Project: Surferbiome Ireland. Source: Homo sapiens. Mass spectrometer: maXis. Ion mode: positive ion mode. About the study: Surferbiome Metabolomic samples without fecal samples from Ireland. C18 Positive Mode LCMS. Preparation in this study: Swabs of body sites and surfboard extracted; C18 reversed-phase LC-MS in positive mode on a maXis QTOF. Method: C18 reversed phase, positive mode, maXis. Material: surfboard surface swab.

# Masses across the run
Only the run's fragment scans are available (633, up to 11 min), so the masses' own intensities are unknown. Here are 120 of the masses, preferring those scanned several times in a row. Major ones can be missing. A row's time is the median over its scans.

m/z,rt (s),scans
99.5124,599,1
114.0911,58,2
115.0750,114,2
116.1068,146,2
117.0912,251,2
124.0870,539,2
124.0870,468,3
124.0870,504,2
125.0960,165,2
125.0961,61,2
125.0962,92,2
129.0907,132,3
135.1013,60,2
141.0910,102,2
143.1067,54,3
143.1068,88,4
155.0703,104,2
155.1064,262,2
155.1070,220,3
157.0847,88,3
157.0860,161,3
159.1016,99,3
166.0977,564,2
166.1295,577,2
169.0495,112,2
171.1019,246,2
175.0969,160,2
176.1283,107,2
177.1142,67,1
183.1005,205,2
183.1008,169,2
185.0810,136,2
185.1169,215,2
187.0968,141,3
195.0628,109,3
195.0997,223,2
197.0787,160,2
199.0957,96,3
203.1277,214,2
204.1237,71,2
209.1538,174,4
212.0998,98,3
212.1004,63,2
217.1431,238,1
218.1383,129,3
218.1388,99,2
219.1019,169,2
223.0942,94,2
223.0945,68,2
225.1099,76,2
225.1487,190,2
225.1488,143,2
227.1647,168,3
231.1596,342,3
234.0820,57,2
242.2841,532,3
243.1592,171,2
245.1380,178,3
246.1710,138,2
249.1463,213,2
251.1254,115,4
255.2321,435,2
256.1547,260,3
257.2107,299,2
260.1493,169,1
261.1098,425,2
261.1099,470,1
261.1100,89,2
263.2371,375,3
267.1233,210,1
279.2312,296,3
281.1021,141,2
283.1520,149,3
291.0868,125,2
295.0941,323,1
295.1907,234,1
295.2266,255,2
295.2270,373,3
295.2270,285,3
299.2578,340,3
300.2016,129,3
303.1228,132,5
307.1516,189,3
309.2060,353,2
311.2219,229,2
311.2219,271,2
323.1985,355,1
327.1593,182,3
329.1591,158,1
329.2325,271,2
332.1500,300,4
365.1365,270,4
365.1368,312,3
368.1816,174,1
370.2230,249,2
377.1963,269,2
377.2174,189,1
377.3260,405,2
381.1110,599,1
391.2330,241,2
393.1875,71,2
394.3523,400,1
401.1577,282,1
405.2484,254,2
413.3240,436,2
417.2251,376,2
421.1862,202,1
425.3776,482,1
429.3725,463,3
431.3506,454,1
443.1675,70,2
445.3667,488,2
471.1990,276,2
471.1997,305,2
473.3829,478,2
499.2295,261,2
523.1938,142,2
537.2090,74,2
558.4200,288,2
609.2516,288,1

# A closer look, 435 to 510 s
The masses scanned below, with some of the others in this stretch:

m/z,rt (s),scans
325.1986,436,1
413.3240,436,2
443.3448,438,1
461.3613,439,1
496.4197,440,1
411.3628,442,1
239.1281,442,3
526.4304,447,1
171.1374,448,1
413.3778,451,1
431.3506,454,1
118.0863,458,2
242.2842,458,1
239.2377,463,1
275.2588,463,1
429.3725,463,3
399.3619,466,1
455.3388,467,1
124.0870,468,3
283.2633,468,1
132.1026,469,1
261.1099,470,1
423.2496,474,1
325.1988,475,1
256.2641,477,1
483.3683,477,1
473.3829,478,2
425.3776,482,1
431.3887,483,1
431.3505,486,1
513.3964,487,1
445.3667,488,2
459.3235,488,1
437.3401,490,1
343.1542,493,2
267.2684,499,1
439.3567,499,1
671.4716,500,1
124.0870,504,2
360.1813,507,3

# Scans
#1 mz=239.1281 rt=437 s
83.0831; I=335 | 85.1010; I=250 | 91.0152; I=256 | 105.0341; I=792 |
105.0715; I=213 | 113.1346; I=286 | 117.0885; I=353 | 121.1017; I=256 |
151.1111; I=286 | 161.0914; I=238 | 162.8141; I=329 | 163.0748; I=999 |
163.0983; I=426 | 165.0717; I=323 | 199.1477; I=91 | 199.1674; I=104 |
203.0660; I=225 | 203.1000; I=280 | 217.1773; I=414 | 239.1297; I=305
Tentative composition C13H19O4+. Some main peaks are unassigned, so the spectrum may be mixed.

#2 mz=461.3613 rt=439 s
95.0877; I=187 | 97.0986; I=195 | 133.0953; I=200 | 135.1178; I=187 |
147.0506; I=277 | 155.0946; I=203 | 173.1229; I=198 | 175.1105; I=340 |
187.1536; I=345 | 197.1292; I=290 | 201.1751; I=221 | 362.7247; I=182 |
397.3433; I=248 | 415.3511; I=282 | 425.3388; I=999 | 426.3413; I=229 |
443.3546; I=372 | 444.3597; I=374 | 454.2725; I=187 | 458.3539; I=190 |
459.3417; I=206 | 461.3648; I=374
Tentative composition C29H49O4+. This scan alone may not settle the call. Some main peaks are unassigned, so the spectrum may be mixed.

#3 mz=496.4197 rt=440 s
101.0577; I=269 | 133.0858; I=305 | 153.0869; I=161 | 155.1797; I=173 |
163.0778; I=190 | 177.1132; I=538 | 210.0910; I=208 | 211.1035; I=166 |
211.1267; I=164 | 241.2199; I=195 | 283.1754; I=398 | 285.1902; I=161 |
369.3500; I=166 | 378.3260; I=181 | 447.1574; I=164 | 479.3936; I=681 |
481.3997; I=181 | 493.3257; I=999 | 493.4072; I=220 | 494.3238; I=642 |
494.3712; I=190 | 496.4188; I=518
Tentative composition C26H58NO7+. This scan alone may not settle the call.

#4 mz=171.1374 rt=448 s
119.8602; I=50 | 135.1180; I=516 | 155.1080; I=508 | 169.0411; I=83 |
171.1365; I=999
Tentative composition C10H19O2+. This scan alone may not settle the call.

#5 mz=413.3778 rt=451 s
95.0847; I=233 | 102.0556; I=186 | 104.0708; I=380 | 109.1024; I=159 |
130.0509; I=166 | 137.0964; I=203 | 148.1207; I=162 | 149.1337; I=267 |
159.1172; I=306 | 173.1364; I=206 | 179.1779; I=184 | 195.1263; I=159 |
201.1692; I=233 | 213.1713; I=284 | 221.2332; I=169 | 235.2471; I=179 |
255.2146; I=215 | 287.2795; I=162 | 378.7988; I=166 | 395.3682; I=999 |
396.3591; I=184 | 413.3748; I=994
Ion formula C29H49O+; adduct and structure open. Some main peaks are unassigned, so the spectrum may be mixed.

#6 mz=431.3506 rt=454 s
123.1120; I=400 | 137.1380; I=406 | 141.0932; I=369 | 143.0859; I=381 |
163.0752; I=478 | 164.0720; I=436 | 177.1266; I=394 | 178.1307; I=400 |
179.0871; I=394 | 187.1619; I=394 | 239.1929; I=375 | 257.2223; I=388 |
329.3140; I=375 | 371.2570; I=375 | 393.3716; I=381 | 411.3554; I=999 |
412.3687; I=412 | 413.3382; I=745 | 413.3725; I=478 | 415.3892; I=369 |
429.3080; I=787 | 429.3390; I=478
Tentative composition C28H47O3+. This scan alone may not settle the call. Some main peaks are unassigned, so the spectrum may be mixed.

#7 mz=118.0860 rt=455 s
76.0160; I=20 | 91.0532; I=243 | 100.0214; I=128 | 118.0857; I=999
Tentative composition C5H12NO2+. This scan alone may not settle the call.

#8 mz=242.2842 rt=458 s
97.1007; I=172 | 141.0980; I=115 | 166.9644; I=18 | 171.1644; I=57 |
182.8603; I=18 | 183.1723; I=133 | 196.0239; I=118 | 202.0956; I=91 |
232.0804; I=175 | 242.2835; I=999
Tentative composition C16H36N+.

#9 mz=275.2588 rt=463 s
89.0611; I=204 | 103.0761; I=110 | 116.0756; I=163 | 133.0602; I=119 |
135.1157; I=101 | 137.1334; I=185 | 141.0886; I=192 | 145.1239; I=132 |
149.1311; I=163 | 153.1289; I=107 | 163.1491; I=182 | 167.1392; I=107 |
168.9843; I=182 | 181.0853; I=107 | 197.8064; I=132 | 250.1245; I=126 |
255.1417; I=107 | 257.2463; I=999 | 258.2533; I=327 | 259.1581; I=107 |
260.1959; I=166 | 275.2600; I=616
Tentative composition C16H35O3+.

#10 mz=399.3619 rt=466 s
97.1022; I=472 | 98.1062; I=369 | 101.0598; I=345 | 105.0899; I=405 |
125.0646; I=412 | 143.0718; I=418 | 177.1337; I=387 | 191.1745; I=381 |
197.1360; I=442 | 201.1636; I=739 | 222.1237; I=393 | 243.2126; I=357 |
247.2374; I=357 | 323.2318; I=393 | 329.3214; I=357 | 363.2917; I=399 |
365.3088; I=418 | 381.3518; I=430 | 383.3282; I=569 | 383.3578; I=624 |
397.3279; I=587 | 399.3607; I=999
Tentative composition C28H47O+. Some main peaks are unassigned, so the spectrum may be mixed.

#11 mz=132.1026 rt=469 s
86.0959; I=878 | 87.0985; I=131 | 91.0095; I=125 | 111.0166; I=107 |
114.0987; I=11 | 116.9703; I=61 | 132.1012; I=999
[M+H]+ of C6H13NO2; a weak lead is Leucine, CC(C)CC(N)C(=O)O or something close to it. Estimated probability 0.67. Likely class: Carboxylic acids and derivatives. This scan alone may not settle the call.
Peak assignments: 132.1012: C6H14NO2+ precursor; 86.0959: C5H12N+ (CH2O2 lost)

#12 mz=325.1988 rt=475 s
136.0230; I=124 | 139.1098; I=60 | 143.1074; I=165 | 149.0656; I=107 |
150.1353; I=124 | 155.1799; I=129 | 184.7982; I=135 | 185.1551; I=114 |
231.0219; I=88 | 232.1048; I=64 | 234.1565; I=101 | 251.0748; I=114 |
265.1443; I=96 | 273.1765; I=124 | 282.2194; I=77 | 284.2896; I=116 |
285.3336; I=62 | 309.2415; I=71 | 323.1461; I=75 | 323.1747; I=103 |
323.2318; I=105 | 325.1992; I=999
Small ions: 155.1799 C11H23+, 143.1074 C8H15O2+. Formula: undetermined. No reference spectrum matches.

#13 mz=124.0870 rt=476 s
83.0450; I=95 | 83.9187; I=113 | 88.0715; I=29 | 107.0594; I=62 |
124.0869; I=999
C6H10N3+; most likely C6H9N3 as [M+H]+. No structure assigned.

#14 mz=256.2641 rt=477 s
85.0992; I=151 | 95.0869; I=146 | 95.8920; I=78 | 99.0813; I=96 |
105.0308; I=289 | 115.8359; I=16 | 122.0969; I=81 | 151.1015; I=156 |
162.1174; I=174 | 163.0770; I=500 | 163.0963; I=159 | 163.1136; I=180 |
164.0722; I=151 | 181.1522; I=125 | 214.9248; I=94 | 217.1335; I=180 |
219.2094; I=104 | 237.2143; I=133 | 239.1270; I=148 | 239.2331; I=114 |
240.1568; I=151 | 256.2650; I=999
Tentative composition C16H34NO+. Some main peaks are unassigned, so the spectrum may be mixed.

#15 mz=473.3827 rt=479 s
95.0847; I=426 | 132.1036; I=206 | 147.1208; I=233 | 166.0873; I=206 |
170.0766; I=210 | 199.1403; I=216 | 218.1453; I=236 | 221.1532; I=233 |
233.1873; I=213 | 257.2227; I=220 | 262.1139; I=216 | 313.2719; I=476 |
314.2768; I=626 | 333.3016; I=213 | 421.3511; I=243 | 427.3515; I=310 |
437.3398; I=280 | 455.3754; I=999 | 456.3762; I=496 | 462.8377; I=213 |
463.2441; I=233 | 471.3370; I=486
Ion formula C27H53O6+; adduct and structure open. This scan alone may not settle the call. Some main peaks are unassigned, so the spectrum may be mixed.

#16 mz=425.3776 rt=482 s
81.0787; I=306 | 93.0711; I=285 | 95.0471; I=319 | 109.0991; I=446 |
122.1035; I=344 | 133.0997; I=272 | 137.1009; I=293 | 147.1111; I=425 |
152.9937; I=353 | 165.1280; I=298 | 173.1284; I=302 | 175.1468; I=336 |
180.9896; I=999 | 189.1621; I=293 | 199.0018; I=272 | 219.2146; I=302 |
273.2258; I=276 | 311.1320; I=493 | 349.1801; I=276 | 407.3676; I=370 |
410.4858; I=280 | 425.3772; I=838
Tentative composition C30H49O+. Some main peaks are unassigned, so the spectrum may be mixed.

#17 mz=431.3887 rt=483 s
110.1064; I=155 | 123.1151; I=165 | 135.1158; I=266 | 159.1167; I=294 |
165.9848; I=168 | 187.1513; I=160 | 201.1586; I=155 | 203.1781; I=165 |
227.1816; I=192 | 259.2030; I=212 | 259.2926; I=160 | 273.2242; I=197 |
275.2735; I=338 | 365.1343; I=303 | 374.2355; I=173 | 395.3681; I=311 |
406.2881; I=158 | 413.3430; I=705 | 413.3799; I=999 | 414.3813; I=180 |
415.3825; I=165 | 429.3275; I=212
Ion formula C29H51O2+; adduct and structure open. Some main peaks are unassigned, so the spectrum may be mixed.

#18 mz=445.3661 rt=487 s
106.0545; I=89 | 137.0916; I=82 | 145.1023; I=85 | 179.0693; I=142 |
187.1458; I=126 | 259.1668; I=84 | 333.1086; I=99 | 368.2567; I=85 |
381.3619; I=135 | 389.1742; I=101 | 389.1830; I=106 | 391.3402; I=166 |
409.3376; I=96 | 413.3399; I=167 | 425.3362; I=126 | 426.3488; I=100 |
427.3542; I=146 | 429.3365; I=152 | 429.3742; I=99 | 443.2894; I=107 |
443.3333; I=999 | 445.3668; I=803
Tentative composition C29H49O3+. This scan alone may not settle the call.

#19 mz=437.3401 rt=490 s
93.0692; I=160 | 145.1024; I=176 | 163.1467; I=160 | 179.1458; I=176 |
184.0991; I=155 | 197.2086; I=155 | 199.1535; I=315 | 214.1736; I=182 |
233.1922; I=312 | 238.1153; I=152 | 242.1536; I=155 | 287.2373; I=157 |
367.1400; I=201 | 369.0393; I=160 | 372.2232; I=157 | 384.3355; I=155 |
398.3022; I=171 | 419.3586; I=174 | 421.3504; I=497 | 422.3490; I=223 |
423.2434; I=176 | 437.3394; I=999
Small ions: 93.0692 C7H9+. Formula: undetermined. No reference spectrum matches.

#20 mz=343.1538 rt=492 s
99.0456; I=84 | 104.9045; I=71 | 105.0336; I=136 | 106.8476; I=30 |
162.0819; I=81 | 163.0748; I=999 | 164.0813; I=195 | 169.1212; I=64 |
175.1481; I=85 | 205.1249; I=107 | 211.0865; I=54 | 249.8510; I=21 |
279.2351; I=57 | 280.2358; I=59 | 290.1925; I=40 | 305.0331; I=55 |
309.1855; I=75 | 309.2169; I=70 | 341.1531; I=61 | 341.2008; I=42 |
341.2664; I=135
[M+H]+ of C20H22O5; best candidate, uncertain: Di(propylene glycol) dibenzoate, CC(COCC(C)OC(=O)c1ccccc1)OC(=O)c1ccccc1. Estimated probability 0.70.
Ranked candidates for C20H22O5 [M+H]+: Di(propylene glycol) dibenzoate, CC(COCC(C)OC(=O)c1ccccc1)OC(=O)c1ccccc1: 0.70; 2-(2-benzoyloxypropoxy)propyl benzoate, CC(COC(=O)c1ccccc1)OCC(C)OC(=O)c1ccccc1: 0.06; other: 0.24
Peak assignments: 175.1481: C13H19+; 169.1212: C10H17O2+; 163.0748: C10H11O2+; 105.0336: C7H5O+

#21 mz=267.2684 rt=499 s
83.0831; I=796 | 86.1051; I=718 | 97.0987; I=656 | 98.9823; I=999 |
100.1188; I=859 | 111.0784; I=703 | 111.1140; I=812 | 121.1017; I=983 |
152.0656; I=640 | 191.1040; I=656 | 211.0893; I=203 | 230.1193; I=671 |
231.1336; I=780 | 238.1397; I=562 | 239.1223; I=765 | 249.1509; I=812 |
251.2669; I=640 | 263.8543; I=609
Ion formula C18H35O+; adduct and structure open. This scan alone may not settle the call. Some main peaks are unassigned, so the spectrum may be mixed.

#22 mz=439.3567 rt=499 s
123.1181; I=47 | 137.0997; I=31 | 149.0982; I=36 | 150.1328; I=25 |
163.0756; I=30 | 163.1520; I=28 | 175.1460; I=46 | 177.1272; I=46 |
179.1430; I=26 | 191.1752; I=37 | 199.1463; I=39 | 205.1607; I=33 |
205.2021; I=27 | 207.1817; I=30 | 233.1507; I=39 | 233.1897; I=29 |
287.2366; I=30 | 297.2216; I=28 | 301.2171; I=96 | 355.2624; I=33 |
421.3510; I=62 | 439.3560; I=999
Tentative composition C30H47O2+.

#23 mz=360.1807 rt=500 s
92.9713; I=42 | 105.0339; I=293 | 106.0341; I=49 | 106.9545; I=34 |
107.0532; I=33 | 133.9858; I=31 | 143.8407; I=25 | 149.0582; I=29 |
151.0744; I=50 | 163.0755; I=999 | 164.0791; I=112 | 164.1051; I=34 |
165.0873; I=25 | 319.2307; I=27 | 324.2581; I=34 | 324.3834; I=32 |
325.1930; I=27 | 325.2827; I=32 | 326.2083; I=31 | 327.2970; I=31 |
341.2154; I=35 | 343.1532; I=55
[M+NH4]+ of C20H22O5; best candidate, uncertain: Di(propylene glycol) dibenzoate, CC(COCC(C)OC(=O)c1ccccc1)OC(=O)c1ccccc1. Estimated probability 0.56. Likely class: Benzene and substituted derivatives. This scan alone may not settle the call.
Ranked candidates for C20H22O5 [M+NH4]+: Di(propylene glycol) dibenzoate, CC(COCC(C)OC(=O)c1ccccc1)OC(=O)c1ccccc1: 0.56; 2-(2-benzoyloxypropoxy)propyl benzoate, CC(COC(=O)c1ccccc1)OCC(C)OC(=O)c1ccccc1: 0.10; 2-(1-benzoyloxypropan-2-yloxy)propyl benzoate, CC(COC(=O)c1ccccc1)OC(C)COC(=O)c1ccccc1: 0.05; 3-(3-benzoyloxypropoxy)propyl benzoate, O=C(OCCCOCCCOC(=O)c1ccccc1)c1ccccc1: 0.04; other: 0.25
Peak assignments: 343.1532: C20H23O5+ (NH3 lost); 163.0755: C10H11O2+; 151.0744: C9H11O2+; 105.0339: C7H5O+

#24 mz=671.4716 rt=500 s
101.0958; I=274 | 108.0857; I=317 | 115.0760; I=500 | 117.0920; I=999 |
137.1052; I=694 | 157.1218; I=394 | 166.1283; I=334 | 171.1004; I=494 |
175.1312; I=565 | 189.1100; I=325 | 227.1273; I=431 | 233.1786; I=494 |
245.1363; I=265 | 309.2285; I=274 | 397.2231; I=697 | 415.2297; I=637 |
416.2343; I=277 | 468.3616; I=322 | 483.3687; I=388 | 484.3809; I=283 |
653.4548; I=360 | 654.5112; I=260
Small ions: 117.0920 C6H13O2+, 115.0760 C6H11O2+. Formula: undetermined. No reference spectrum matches.

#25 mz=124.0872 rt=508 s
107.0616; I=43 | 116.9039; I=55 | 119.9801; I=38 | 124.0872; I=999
Ion formula C6H10N3+; adduct and structure open. This scan alone may not settle the call.

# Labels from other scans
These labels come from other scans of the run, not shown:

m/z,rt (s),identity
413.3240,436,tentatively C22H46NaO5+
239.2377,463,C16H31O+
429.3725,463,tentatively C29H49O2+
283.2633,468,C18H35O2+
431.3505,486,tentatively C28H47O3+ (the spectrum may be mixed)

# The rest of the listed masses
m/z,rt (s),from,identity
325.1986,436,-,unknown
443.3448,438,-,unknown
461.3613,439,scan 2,tentatively C29H49O4+ (the spectrum may be mixed)
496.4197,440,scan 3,tentatively C26H58NO7+
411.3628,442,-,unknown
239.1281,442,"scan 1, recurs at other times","tentatively C13H19O4+ (the spectrum may be mixed) (perhaps background, or a peak's tail)"
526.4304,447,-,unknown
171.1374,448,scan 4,tentatively C10H19O2+
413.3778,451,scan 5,probably C29H49O+ (the spectrum may be mixed)
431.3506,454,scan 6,tentatively C28H47O3+ (the spectrum may be mixed)
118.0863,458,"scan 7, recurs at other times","tentatively C5H12NO2+ (perhaps background, or a peak's tail)"
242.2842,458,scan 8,tentatively C16H36N+
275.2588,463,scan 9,tentatively C16H35O3+
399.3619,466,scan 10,tentatively C28H47O+ (the spectrum may be mixed)
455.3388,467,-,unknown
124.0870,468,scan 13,probably C6H9N3 [M+H]+
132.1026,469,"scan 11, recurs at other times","tentatively Leucine or an isomer, C6H13NO2 [M+H]+ (perhaps background, or a peak's tail)"
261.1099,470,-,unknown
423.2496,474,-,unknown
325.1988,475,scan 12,unknown
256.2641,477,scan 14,tentatively C16H34NO+ (the spectrum may be mixed)
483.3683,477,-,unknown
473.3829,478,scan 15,probably C27H53O6+ (the spectrum may be mixed)
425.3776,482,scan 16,tentatively C30H49O+ (the spectrum may be mixed)
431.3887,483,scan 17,probably C29H51O2+ (the spectrum may be mixed)
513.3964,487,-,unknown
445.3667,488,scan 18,tentatively C29H49O3+
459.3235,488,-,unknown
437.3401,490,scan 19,unknown
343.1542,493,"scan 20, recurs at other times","tentatively Di(propylene glycol) dibenzoate, C20H22O5 [M+H]+, usually a lab contaminant (perhaps background, or a peak's tail)"
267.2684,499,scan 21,probably C18H35O+ (the spectrum may be mixed)
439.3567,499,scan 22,tentatively C30H47O2+
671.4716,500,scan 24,unknown
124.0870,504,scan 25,probably C6H10N3+
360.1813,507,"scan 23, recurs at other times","tentatively Di(propylene glycol) dibenzoate, C20H22O5 [M+NH4]+, usually a lab contaminant (perhaps background, or a peak's tail)"